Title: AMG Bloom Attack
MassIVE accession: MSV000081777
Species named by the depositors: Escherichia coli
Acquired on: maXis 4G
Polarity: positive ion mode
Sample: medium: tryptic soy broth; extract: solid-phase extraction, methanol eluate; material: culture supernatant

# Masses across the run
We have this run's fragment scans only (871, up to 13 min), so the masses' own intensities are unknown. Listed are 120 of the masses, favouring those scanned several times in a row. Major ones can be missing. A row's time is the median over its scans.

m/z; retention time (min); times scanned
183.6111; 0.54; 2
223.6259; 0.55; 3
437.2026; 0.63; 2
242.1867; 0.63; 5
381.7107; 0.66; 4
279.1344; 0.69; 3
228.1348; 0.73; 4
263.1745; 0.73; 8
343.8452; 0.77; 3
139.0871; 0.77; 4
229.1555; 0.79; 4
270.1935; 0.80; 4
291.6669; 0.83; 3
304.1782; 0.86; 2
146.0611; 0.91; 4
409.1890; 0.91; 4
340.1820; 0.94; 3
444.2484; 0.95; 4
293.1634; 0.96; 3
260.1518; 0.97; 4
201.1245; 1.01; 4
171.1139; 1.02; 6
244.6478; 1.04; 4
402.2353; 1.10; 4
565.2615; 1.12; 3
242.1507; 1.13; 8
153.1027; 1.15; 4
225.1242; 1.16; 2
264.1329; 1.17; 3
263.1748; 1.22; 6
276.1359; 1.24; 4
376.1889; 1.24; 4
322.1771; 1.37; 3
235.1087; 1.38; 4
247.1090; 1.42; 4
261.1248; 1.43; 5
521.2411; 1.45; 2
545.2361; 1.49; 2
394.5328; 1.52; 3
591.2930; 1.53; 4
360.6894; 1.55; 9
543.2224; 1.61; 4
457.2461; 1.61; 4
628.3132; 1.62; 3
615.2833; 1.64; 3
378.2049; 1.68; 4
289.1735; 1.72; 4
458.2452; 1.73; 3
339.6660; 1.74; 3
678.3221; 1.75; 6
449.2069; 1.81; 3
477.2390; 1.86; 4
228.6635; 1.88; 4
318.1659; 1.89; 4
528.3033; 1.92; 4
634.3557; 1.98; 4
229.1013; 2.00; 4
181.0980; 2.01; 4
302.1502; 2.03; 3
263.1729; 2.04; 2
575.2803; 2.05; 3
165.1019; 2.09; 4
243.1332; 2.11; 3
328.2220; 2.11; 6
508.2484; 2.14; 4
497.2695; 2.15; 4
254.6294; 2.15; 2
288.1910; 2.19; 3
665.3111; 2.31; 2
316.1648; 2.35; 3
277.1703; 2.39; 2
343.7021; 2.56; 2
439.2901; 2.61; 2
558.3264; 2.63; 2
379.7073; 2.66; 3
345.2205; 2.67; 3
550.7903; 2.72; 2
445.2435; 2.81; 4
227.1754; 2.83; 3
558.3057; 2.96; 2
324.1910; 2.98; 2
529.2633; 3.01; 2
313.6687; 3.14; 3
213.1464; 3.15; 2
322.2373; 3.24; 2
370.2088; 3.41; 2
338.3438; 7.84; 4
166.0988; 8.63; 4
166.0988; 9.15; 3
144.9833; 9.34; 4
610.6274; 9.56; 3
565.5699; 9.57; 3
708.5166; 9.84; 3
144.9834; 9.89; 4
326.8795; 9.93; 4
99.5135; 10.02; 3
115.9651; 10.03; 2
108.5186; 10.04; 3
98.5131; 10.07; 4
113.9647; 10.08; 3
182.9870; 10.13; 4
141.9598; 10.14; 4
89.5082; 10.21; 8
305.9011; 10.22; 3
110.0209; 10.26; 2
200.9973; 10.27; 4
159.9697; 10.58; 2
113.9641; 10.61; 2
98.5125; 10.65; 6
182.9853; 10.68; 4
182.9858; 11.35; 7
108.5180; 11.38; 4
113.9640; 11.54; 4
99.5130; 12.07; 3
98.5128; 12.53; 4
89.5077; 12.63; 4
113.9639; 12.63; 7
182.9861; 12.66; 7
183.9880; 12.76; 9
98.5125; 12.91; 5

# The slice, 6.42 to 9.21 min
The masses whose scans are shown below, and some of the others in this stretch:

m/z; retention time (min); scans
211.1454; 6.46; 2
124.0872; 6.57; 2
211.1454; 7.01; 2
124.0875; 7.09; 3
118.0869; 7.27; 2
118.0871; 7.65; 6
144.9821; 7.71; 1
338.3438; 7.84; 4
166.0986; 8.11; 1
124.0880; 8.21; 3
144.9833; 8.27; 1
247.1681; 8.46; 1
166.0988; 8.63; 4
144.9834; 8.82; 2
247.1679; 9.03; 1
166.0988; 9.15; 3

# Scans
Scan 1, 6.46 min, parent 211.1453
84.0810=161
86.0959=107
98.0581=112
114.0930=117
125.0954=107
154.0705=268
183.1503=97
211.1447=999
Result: Best ion formula, uncertain: C11H19N2O2+. Confidence 0.69.
Peaks:
- 84.0810 = C5H10N+
- 86.0959 = C5H12N+
- 98.0581 = C5H8NO+
- 125.0954 = C8H13O+
- 183.1503 = C10H19N2O+
- 211.1447 = C11H19N2O2+ precursor

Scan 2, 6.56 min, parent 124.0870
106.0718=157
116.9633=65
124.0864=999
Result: Composition C6H10N3+; not identified further. A better scan would help confirm this.

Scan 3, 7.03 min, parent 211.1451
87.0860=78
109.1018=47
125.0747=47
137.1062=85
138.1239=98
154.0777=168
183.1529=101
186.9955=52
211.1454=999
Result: Best ion formula, uncertain: C11H19N2O2+.

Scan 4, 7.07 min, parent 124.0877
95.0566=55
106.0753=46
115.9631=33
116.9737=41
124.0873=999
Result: Composition C6H10N3+; not identified further. A better scan would help confirm this.

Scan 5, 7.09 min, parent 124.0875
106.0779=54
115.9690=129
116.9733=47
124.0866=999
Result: Best ion formula, uncertain: C6H10N3+.

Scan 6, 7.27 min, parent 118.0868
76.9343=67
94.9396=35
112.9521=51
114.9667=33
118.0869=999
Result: Best ion formula, uncertain: C5H12NO2+.

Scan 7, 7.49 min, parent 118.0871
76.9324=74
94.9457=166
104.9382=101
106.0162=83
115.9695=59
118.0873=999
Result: Best ion formula, uncertain: C5H12NO2+. A better scan would help confirm this.

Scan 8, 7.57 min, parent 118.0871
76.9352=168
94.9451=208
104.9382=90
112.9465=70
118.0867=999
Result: Composition C5H12NO2+; not identified further. A better scan would help confirm this.

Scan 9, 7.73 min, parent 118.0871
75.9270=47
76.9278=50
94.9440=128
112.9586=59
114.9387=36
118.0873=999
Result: Best ion formula, uncertain: C5H12NO2+.

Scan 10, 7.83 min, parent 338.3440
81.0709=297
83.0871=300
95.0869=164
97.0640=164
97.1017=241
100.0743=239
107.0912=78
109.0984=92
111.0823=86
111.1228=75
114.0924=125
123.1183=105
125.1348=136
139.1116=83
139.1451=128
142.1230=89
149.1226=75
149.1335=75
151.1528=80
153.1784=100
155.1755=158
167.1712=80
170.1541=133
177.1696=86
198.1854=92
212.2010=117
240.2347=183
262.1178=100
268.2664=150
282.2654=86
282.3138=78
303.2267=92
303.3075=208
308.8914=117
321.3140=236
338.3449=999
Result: Precursor loses NH3 to 321.3140, H2O + NH3 to 303.3075. Low-mass fragments fit 114.0924 C6H12NO+, 97.1017 C7H13+, 95.0869 C7H11+, 81.0709 C6H9+.

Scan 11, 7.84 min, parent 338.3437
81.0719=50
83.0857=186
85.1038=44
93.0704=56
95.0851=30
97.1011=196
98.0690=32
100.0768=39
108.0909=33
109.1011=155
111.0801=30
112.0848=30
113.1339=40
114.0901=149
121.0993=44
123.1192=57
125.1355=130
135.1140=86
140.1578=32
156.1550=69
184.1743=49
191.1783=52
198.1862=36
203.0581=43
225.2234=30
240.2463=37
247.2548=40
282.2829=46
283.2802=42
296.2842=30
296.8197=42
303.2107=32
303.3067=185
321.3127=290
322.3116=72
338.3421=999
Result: Likely the lipid FA 22:1 amide (C22H43NO, [M+H]+). Confidence 0.75.
Peaks:
- 83.0857 = C6H11+
- 93.0704 = C7H9+
- 95.0851 = C7H11+
- 97.1011 = C7H13+
- 100.0768 = C5H10NO+
- 109.1011 = C8H13+
- 111.0801 = C7H11O+
- 113.1339 = C8H17+
- 114.0901 = C6H12NO+
- 121.0993 = C9H13+
- 198.1862 = C12H24NO+
- 303.3067 = C22H39+
- 321.3127 = C22H41O+
- 322.3116 = C21H40NO+
- 338.3421 = C22H44NO+ precursor

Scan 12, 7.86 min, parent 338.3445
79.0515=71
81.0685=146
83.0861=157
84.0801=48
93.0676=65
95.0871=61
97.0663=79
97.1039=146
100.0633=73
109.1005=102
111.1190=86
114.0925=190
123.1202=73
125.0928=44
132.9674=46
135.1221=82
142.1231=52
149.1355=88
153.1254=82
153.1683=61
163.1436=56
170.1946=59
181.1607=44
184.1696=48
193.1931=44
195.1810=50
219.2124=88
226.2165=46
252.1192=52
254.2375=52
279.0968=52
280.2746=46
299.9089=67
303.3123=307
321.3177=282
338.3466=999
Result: Precursor loses NH3 to 321.3177. Low-mass fragments fit 114.0925 C6H12NO+, 84.0801 C5H10N+, 83.0861 C6H11+. Possible markers: 84.0801 (lysine or pipecolate immonium).

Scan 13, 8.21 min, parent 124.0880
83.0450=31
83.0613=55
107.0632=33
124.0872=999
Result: Best ion formula, uncertain: C6H10N3+.

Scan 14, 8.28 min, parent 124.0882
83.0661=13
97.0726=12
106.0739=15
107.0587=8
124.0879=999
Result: Composition C6H10N3+; not identified further. A better scan would help confirm this.

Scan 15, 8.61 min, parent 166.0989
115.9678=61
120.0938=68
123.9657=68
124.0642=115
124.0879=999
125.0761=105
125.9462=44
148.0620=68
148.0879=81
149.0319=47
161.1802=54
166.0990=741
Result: Best ion formula, uncertain: C8H12N3O+. A better scan would help confirm this.

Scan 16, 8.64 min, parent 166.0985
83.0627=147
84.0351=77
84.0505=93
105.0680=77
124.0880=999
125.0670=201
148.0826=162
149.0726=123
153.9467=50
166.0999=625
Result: Precursor loses NH3 to 149.0726, C2H2O to 124.0880. Candidate ion formulas, none certain: C8H12N3O+ 0.23.

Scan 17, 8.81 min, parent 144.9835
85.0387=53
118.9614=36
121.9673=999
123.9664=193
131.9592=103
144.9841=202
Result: Likely inorganic or metal-containing ion. A better scan would help confirm this. Confidence 0.75.

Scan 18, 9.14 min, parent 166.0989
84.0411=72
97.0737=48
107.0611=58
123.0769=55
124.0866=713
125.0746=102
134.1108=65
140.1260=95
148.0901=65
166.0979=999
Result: C8H12N3O+; most likely C8H11N3O as [M+H]+. No structure assigned. A better scan would help confirm this. Confidence 0.84.
Ranked candidates for C8H11N3O [M+H]+:
- 6% CC(=O)Nc1cnc(C)nc1C (in silico)
- 5% N-(2,5-dimethylpyrimidin-4-yl)acetamide, CC(=O)Nc1nc(C)ncc1C (in silico)
- 5% N-(4,6-dimethylpyrimidin-2-yl)acetamide, CC(=O)Nc1nc(C)cc(C)n1
- 5% 1-(4,6-dimethyl-1,3,5-triazin-2-yl)propan-2-one, CC(=O)Cc1nc(C)nc(C)n1
- 79% other
Peaks:
- 107.0611 = C6H7N2+
- 124.0866 = C6H10N3+
- 166.0979 = C8H12N3O+ precursor

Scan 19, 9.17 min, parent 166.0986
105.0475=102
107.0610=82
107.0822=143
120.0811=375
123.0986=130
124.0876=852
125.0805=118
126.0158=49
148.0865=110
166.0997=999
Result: Precursor loses H2O to 148.0865, C2H2O to 124.0876. Low-mass fragments fit 120.0811 C8H10N+. Possible markers: 120.0811 (phenylalanine immonium). Candidate ion formulas, none certain: C8H12N3O+ 0.11.

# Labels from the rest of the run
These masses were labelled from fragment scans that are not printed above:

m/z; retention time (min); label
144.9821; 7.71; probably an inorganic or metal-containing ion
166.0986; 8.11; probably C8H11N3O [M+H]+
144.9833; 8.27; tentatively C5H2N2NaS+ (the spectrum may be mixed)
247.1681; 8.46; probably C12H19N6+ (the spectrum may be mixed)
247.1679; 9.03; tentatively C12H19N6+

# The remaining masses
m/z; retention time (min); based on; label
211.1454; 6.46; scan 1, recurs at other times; tentatively C11H19N2O2+ (perhaps background, or a peak's tail)
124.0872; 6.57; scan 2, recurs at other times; probably C6H10N3+ (perhaps background, or a peak's tail)
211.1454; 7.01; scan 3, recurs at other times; tentatively C11H19N2O2+ (perhaps background, or a peak's tail)
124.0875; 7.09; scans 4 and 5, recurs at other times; probably C6H10N3+ (perhaps background, or a peak's tail)
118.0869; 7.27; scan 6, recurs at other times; tentatively C5H12NO2+ (perhaps background, or a peak's tail)
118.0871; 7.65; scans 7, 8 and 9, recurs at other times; tentatively C5H12NO2+ (perhaps background, or a peak's tail)
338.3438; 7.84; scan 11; likely FA 22:1 amide, C22H43NO [M+H]+, usually a lab contaminant
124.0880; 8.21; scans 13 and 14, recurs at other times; tentatively C6H10N3+ (perhaps background, or a peak's tail)
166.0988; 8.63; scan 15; tentatively C8H12N3O+
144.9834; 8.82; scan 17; probably an inorganic or metal-containing ion
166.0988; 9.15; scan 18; probably C8H11N3O [M+H]+